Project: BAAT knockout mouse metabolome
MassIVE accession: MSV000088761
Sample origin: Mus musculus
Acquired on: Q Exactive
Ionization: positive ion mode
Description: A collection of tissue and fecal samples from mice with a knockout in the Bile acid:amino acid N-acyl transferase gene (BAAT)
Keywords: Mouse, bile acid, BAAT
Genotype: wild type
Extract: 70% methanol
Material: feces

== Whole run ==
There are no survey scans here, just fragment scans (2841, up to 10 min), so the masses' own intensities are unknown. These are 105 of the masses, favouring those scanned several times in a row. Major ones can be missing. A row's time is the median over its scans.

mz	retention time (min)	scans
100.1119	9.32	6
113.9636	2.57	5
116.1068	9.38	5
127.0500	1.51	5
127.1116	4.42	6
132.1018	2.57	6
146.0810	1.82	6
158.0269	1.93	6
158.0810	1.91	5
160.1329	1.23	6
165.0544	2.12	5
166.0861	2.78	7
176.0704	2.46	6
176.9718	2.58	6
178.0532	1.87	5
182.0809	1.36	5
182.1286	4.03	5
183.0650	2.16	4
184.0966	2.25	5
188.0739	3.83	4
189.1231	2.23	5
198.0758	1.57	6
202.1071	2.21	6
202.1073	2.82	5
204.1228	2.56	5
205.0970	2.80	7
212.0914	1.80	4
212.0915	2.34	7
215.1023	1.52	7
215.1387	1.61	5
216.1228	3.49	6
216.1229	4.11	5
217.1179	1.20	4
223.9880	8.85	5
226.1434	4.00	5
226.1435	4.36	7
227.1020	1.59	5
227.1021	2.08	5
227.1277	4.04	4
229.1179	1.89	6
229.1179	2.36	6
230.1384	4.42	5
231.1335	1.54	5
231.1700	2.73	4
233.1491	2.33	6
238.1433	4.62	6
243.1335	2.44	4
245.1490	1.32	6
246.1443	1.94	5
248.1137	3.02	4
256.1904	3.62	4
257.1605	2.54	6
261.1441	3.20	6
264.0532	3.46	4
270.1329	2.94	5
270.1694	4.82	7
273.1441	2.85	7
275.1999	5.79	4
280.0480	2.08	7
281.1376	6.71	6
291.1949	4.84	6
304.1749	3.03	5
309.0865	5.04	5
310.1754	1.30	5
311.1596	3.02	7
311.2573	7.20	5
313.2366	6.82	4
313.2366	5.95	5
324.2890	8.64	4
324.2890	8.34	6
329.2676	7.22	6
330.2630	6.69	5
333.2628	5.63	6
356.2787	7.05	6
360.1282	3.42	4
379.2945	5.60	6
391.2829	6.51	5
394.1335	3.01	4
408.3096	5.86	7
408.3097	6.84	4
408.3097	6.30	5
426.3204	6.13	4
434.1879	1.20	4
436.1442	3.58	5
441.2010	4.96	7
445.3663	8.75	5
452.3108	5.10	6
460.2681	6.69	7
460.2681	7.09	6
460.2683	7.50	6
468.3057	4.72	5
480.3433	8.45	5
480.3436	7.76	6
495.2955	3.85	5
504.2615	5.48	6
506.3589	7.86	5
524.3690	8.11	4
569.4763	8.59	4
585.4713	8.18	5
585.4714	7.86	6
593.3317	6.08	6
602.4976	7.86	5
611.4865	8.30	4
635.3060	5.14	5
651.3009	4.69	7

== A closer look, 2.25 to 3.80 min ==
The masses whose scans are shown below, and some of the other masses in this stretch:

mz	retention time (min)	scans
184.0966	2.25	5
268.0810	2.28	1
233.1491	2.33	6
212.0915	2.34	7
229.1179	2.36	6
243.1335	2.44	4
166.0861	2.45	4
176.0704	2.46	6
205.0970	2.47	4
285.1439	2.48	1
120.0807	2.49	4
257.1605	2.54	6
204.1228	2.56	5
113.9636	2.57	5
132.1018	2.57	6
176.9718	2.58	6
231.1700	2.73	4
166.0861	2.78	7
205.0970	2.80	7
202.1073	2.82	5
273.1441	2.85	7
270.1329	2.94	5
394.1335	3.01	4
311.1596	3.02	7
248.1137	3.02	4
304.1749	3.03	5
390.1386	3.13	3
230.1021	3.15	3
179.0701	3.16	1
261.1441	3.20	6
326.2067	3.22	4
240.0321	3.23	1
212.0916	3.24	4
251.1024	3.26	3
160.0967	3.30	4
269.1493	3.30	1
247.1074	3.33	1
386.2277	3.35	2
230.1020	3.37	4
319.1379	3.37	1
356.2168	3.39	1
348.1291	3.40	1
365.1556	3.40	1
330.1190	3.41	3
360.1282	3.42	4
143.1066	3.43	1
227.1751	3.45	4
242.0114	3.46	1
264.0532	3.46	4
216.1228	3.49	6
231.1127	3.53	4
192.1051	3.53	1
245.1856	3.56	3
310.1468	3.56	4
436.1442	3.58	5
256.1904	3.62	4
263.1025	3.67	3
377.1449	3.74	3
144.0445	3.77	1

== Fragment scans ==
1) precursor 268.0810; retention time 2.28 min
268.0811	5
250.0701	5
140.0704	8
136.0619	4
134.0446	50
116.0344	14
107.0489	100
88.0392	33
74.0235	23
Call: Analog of Phenylacetylaspartic acid (O=C(O)CC(NC(=O)Cc1ccccc1)C(=O)O); mass difference +15.9949, +O. Ion C12H14NO6+, neutral C12H13NO6. Reads as an extra oxygen (hydroxylated or oxidized form).
Fragment ions:
- 268.0811: C12H14NO6+ precursor
- 250.0701: C12H12NO5+ loss of H2O
- 134.0446: C4H8NO4+
- 116.0344: C4H6NO3+
- 107.0489: C7H7O+
- 88.0392: C3H6NO2+
- 74.0235: C2H4NO2+

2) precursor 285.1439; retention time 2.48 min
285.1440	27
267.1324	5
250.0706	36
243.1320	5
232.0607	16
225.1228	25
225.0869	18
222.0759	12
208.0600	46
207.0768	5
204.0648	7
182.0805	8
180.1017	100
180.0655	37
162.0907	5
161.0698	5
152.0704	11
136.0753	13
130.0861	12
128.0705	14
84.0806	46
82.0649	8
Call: Ion C13H21N2O5+, likely [M+H]+ of C13H20N2O5; structure open.
Possible structures for C13H20N2O5 [M+H]+ (probability):
- CC(=O)NC(CCCCNC=C1CCOC1=O)C(=O)O (in silico) 0.13
- not listed 0.87
Fragment ions:
- 285.1440: C13H21N2O5+ precursor
- 267.1324: C13H19N2O4+ loss of H2O
- 225.1228: C11H17N2O3+ loss of C2H4O2
- 225.0869: C10H13N2O4+ loss of C3H8O
- 222.0759: C11H12NO4+
- 208.0600: C10H10NO4+
- 207.0768: C10H11N2O3+
- 204.0648: C11H10NO3+
- 182.0805: C9H12NO3+
- 180.1017: C10H14NO2+
- 180.0655: C9H10NO3+
- 162.0907: C10H12NO+
- 152.0704: C8H10NO2+
- 136.0753: C8H10NO+
- 130.0861: C6H12NO2+
- 128.0705: C6H10NO2+
- 84.0806: C5H10N+
- 82.0649: C5H8N+

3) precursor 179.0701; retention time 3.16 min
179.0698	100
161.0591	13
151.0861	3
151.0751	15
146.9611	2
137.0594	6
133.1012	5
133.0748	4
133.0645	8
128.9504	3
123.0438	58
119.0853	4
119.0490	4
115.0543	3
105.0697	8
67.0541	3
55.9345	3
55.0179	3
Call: Ion formula C10H11O3+; adduct and structure open.
Fragment ions:
- 179.0698: C10H11O3+ precursor
- 161.0591: C10H9O2+ loss of H2O
- 151.0751: C9H11O2+ loss of CO
- 137.0594: C8H9O2+ loss of C2H2O
- 133.0645: C9H9O+ loss of CH2O2
- 123.0438: C7H7O2+ loss of C3H4O
- 119.0490: C8H7O+ loss of C2H4O2
- 115.0543: C9H7+ loss of CH2O2 + H2O
- 105.0697: C8H9+ loss of C2H2O3
- 67.0541: C5H7+
- 55.0179: C3H3O+

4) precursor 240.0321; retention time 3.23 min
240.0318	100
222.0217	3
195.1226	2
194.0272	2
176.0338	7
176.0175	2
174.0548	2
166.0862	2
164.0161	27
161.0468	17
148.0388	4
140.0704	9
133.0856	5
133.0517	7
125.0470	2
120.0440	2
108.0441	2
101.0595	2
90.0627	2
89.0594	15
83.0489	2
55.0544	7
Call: Ion C10H10NO4S+, likely [M+H]+ of C10H9NO4S; structure open.
Possible structures for C10H9NO4S [M+H]+ (probability):
- 4-hydroxy-3-methylsulfonyl-1H-quinolin-2-one, CS(=O)(=O)c1c(O)c2ccccc2[nH]c1=O 0.38
- not listed 0.62
Fragment ions:
- 240.0318: C10H10NO4S+ precursor
- 222.0217: C10H8NO3S+ loss of H2O
- 194.0272: C9H8NO2S+ loss of CH2O2
- 176.0338: C9H6NO3+ loss of CH4OS
- 174.0548: C10H8NO2+ loss of H2O2S
- 164.0161: C8H6NOS+ loss of C2H4O3
- 161.0468: C9H7NO2+•
- 148.0388: C8H6NO2+ loss of C2H4O2S
- 140.0704: C7H10NO2+ loss of C3O2S
- 133.0517: C8H7NO+•
- 120.0440: C7H6NO+
- 108.0441: C6H6NO+
- 83.0489: C5H7O+
- 55.0544: C4H7+

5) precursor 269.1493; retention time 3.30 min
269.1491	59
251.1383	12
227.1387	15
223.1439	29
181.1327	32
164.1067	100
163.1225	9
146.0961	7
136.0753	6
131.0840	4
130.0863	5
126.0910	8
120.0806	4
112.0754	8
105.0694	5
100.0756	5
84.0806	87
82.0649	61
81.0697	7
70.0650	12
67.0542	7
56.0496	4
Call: Ion formula C13H21N2O4+; adduct and structure open. Possibly formed in the source.
Fragment ions:
- 269.1491: C13H21N2O4+ precursor
- 251.1383: C13H19N2O3+ loss of H2O
- 227.1387: C11H19N2O3+ loss of C2H2O
- 223.1439: C12H19N2O2+ loss of CH2O2
- 181.1327: C10H17N2O+ loss of C3H4O3
- 164.1067: C10H14NO+
- 163.1225: C10H15N2+
- 146.0961: C10H12N+
- 136.0753: C8H10NO+
- 130.0863: C6H12NO2+
- 126.0910: C7H12NO+
- 120.0806: C8H10N+
- 112.0754: C6H10NO+
- 105.0694: C8H9+
- 100.0756: C5H10NO+
- 84.0806: C5H10N+
- 82.0649: C5H8N+
- 81.0697: C6H9+
- 70.0650: C4H8N+
- 67.0542: C5H7+
- 56.0496: C3H6N+

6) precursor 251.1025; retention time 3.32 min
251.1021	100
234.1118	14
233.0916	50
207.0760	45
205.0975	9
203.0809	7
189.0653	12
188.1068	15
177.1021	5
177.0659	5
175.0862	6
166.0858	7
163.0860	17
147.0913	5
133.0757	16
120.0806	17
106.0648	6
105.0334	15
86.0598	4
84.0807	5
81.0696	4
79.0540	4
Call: Ion formula C12H15N2O4+; adduct and structure open.
Fragment ions:
- 251.1021: C12H15N2O4+ precursor
- 233.0916: C12H13N2O3+ loss of H2O
- 207.0760: C10H11N2O3+ loss of C2H4O
- 205.0975: C11H13N2O2+ loss of CH2O2
- 203.0809: C11H11N2O2+ loss of CH4O2
- 189.0653: C10H9N2O2+ loss of C2H6O2
- 177.1021: C10H13N2O+ loss of C2H2O3
- 177.0659: C9H9N2O2+ loss of C3H6O2
- 175.0862: C10H11N2O+ loss of C2H4O3
- 166.0858: C9H12NO2+ loss of C3H3NO2
- 163.0860: C9H11N2O+ loss of C3H4O3
- 147.0913: C9H11N2+
- 133.0757: C8H9N2+
- 120.0806: C8H10N+
- 106.0648: C7H8N+
- 105.0334: C7H5O+
- 86.0598: C4H8NO+
- 84.0807: C5H10N+
- 81.0696: C6H9+
- 79.0540: C6H7+

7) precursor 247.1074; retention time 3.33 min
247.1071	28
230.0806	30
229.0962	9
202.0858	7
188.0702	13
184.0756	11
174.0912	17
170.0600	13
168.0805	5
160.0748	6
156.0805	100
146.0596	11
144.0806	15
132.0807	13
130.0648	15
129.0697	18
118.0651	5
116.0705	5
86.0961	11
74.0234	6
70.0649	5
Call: Ion C13H15N2O3+, likely [M+H]+ of C13H14N2O3; structure open.
Possible structures for C13H14N2O3 [M+H]+ (probability):
- O=C(O)C1Cc2c([nH]c3ccccc23)C(CO)N1 0.43
- 2-amino-5-(1H-indol-3-yl)-4-oxopentanoic acid, NC(CC(=O)Cc1c[nH]c2ccccc12)C(=O)O 0.04
- not listed 0.53
Fragment ions:
- 247.1071: C13H15N2O3+ precursor
- 230.0806: C13H12NO3+ loss of NH3
- 229.0962: C13H13N2O2+ loss of H2O
- 202.0858: C12H12NO2+ loss of CH3NO
- 188.0702: C11H10NO2+ loss of C2H5NO
- 184.0756: C12H10NO+ loss of CH5NO2
- 174.0912: C11H12NO+ loss of C2H3NO2
- 170.0600: C11H8NO+ loss of C2H7NO2
- 168.0805: C12H10N+ loss of CH5NO3
- 160.0748: C10H10NO+ loss of C3H5NO2
- 156.0805: C11H10N+ loss of C2H5NO3
- 146.0596: C9H8NO+
- 144.0806: C10H10N+
- 132.0807: C9H10N+
- 130.0648: C9H8N+
- 129.0697: C10H9+
- 118.0651: C8H8N+
- 116.0705: C5H10NO2+
- 74.0234: C2H4NO2+
- 70.0649: C4H8N+

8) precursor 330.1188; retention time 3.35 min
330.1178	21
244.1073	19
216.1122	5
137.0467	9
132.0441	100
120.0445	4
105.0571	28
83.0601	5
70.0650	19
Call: Ion formula probably C15H16N5O4+.
Fragment ions:
- 330.1178: C15H16N5O4+ precursor
- 244.1073: C13H14N3O2+ loss of C2H2N2O2
- 216.1122: C12H14N3O+
- 132.0441: C8H6NO+
- 120.0445: C7H6NO+
- 105.0571: C7H7N+•
- 83.0601: C4H7N2+
- 70.0650: C4H8N+

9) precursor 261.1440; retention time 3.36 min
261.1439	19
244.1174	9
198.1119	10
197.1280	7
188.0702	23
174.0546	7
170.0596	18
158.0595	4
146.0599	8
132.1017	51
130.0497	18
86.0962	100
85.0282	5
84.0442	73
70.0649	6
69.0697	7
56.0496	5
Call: Tentative: gamma-Glutamylleucine (C11H20N2O5, [M+H]+), CC(C)CC(N=C(O)CCC(N)C(=O)O)C(=O)O, or a close isomer.
Fragment ions:
- 261.1439: C11H21N2O5+ precursor
- 244.1174: C11H18NO5+ loss of NH3
- 198.1119: C10H16NO3+ loss of CH5NO2
- 132.1017: C6H14NO2+
- 130.0497: C5H8NO3+
- 86.0962: C5H12N+
- 84.0442: C4H6NO+
- 56.0496: C3H6N+

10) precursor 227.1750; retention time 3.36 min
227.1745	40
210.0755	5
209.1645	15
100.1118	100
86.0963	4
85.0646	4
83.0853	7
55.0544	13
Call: Ion formula C12H23N2O2+; adduct and structure open.
Fragment ions:
- 227.1745: C12H23N2O2+ precursor
- 209.1645: C12H21N2O+ loss of H2O
- 100.1118: C6H14N+
- 86.0963: C5H12N+
- 85.0646: C5H9O+
- 83.0853: C6H11+
- 55.0544: C4H7+

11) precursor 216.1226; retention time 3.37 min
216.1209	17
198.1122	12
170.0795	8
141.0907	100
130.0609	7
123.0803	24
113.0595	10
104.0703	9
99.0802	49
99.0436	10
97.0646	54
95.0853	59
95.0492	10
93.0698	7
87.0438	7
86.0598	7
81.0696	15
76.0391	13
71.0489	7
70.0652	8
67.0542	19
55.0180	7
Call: Ion formula C10H18NO4+; adduct and structure open. Likely class: Carboxylic acids and derivatives.
Fragment ions:
- 216.1209: C10H18NO4+ precursor
- 198.1122: C10H16NO3+ loss of H2O
- 141.0907: C8H13O2+ loss of C2H5NO2
- 123.0803: C8H11O+ loss of C2H7NO3
- 113.0595: C6H9O2+
- 104.0703: C4H10NO2+
- 99.0802: C6H11O+
- 99.0436: C5H7O2+
- 97.0646: C6H9O+
- 95.0853: C7H11+
- 95.0492: C6H7O+
- 93.0698: C7H9+
- 87.0438: C4H7O2+
- 86.0598: C4H8NO+
- 81.0696: C6H9+
- 76.0391: C2H6NO2+
- 71.0489: C4H7O+
- 70.0652: C4H8N+
- 67.0542: C5H7+
- 55.0180: C3H3O+

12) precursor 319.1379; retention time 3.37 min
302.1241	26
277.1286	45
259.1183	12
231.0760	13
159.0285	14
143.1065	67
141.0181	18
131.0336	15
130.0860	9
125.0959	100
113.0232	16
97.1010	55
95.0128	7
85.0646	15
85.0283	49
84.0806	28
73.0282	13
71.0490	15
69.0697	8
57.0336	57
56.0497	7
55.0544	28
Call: Formula only (level 4): C14H22O8, [M+H]+.
Fragment ions:
- 277.1286: C12H21O7+ loss of C2H2O
- 159.0285: C6H7O5+
- 143.1065: C8H15O2+
- 141.0181: C6H5O4+
- 131.0336: C5H7O4+
- 125.0959: C8H13O+
- 113.0232: C5H5O3+
- 97.1010: C7H13+
- 95.0128: C5H3O2+
- 85.0646: C5H9O+
- 85.0283: C4H5O2+
- 73.0282: C3H5O2+
- 71.0490: C4H7O+
- 69.0697: C5H9+
- 57.0336: C3H5O+
- 55.0544: C4H7+

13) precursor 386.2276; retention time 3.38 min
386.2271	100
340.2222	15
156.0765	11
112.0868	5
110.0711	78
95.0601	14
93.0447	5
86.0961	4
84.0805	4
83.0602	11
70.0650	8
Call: Ion formula probably C18H32N3O6+.
Fragment ions:
- 386.2271: C18H32N3O6+ precursor
- 340.2222: C17H30N3O4+ loss of CH2O2
- 156.0765: C6H10N3O2+
- 112.0868: C5H10N3+
- 110.0711: C5H8N3+
- 95.0601: C5H7N2+
- 93.0447: C5H5N2+
- 86.0961: C5H12N+
- 84.0805: C5H10N+
- 83.0602: C4H7N2+
- 70.0650: C4H8N+

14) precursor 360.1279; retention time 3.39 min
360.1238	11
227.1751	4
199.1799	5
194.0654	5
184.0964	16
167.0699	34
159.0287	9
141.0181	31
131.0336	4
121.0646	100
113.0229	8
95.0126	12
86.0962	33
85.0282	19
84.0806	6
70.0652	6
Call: Ion formula C15H22NO9+; adduct and structure open. Likely class: Organooxygen compounds.
Fragment ions:
- 194.0654: C6H12NO6+
- 184.0964: C9H14NO3+
- 167.0699: C9H11O3+
- 159.0287: C6H7O5+
- 141.0181: C6H5O4+
- 131.0336: C5H7O4+
- 121.0646: C8H9O+
- 113.0229: C5H5O3+
- 95.0126: C5H3O2+
- 85.0282: C4H5O2+

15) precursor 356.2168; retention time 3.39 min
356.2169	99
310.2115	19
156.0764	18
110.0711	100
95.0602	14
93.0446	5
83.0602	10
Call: Ion C17H30N3O5+, likely [M+H]+ of C17H29N3O5; structure open. Likely class: Carboxylic acids and derivatives.
Fragment ions:
- 356.2169: C17H30N3O5+ precursor
- 310.2115: C16H28N3O3+ loss of CH2O2
- 156.0764: C6H10N3O2+
- 110.0711: C5H8N3+
- 95.0602: C5H7N2+
- 93.0446: C5H5N2+
- 83.0602: C4H7N2+

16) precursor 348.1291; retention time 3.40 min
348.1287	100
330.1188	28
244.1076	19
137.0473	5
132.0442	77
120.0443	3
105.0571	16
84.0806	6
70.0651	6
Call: Ion formula C15H18N5O5+; adduct and structure open. This ion alone may not settle the call.
Fragment ions:
- 348.1287: C15H18N5O5+ precursor
- 330.1188: C15H16N5O4+ loss of H2O
- 244.1076: C13H14N3O2+
- 132.0442: C8H6NO+
- 120.0443: C7H6NO+
- 105.0571: C7H7N+•
- 84.0806: C5H10N+
- 70.0651: C4H8N+

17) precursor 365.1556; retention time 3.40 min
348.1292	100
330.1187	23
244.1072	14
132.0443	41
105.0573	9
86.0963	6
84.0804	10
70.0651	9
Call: Ion formula C15H21N6O5+; adduct and structure open.
Fragment ions:
- 348.1292: C15H18N5O5+ loss of NH3
- 330.1187: C15H16N5O4+ loss of H2O + NH3
- 244.1072: C13H14N3O2+
- 132.0443: C8H6NO+
- 86.0963: C5H12N+
- 84.0804: C5H10N+
- 70.0651: C4H8N+

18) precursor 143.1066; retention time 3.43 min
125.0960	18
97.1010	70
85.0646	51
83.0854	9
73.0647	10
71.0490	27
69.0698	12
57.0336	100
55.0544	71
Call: Ion formula C8H15O2+; adduct and structure open.
Fragment ions:
- 125.0960: C8H13O+ loss of H2O
- 97.1010: C7H13+ loss of CH2O2
- 85.0646: C5H9O+ loss of C3H6O
- 83.0854: C6H11+ loss of C2H4O2
- 73.0647: C4H9O+ loss of C4H6O
- 71.0490: C4H7O+ loss of C4H8O
- 69.0698: C5H9+ loss of C3H6O2
- 57.0336: C3H5O+ loss of C5H10O
- 55.0544: C4H7+ loss of C4H8O2

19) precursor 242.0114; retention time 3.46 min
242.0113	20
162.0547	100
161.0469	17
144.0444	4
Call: Ion C9H8NO5S+, likely [M+H]+ of C9H7NO5S; structure open.
Possible structures for C9H7NO5S [M+H]+ (probability):
- (8-hydroxyquinolin-5-yl) hydrogen sulfate, O=S(=O)(O)Oc1ccc(O)c2ncccc12 0.18
- not listed 0.82
Fragment ions:
- 242.0113: C9H8NO5S+ precursor
- 162.0547: C9H8NO2+ loss of SO3
- 161.0469: C9H7NO2+•
- 144.0444: C9H6NO+ loss of H2O4S

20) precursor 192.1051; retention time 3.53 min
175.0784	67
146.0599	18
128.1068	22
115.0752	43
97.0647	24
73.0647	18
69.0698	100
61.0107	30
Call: Ion formula C8H18NO2S+; adduct and structure open.
Possible structures for C8H17NO2S [M+H]+ (probability):
- 6-(2-aminoethylsulfanyl)hexanoic acid, NCCSCCCCCC(=O)O 0.16
- O=C(O)CCCCCNCCS (in silico) 0.05
- not listed 0.79
Fragment ions:
- 175.0784: C8H15O2S+ loss of NH3
- 128.1068: C7H14NO+ loss of CH4OS
- 115.0752: C6H11O2+ loss of C2H7NS
- 97.0647: C6H9O+
- 73.0647: C4H9O+
- 69.0698: C5H9+
- 61.0107: C2H5S+

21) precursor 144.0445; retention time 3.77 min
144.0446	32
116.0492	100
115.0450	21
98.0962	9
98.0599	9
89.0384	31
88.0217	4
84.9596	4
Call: Ion formula C9H6NO+; adduct and structure open.
Fragment ions:
- 144.0446: C9H6NO+ precursor
- 116.0492: C8H6N+ loss of CO
- 89.0384: C7H5+ loss of C2HNO

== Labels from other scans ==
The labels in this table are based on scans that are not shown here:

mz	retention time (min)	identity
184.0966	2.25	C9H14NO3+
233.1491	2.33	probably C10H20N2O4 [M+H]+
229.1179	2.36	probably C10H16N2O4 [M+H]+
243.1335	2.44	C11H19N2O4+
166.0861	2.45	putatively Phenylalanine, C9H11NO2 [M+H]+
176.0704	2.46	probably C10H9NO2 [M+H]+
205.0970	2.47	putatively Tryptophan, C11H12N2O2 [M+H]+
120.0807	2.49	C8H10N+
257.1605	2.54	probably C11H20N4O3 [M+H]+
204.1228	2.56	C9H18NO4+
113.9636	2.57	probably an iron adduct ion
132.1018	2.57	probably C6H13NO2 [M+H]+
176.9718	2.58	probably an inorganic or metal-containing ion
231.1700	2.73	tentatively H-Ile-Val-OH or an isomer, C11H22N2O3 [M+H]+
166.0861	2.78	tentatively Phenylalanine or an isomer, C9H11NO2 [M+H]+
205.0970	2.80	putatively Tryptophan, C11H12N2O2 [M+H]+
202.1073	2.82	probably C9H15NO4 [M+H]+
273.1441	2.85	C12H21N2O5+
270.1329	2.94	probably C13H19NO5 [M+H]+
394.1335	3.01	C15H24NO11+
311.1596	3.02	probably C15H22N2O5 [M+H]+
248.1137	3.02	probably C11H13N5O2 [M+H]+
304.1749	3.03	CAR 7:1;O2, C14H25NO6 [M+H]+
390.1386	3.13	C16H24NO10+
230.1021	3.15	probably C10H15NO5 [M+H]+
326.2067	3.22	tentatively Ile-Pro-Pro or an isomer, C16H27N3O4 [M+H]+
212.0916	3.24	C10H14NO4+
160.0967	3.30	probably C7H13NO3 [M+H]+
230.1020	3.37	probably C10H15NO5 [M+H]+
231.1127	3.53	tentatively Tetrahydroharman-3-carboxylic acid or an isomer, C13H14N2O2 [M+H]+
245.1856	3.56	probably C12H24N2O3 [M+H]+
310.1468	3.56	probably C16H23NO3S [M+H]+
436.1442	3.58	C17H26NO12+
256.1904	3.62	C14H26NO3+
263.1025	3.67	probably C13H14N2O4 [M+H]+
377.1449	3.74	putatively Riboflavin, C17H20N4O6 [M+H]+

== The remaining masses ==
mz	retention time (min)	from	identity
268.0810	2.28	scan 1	C12H14NO6+
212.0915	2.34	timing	probably [M+H-NH3]+ of the molecule that gives 229.1179 (C10H16N2O4)
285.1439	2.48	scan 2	probably C13H20N2O5 [M+H]+
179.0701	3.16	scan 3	C10H11O3+
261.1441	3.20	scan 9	tentatively gamma-Glutamylleucine or an isomer, C11H20N2O5 [M+H]+
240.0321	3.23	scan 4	probably C10H9NO4S [M+H]+
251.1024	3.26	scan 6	C12H15N2O4+
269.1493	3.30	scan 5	C13H21N2O4+
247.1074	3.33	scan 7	probably C13H14N2O3 [M+H]+
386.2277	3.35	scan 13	tentatively C18H32N3O6+
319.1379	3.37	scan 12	probably C14H22O8 [M+H]+
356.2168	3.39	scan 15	probably C17H29N3O5 [M+H]+
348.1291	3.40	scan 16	probably C15H18N5O5+
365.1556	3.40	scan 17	C15H21N6O5+
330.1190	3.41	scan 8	tentatively C15H16N5O4+
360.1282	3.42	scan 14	C15H22NO9+
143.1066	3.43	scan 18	C8H15O2+
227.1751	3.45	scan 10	C12H23N2O2+
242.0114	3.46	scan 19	probably C9H7NO5S [M+H]+
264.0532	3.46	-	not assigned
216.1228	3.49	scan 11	C10H18NO4+
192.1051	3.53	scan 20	C8H18NO2S+
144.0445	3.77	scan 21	C9H6NO+

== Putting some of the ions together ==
- At 2.36 min, 2 masses probably come from one molecule, C10H16N2O4: 229.1179 [M+H]+ and 212.0915 [M+H-NH3]+.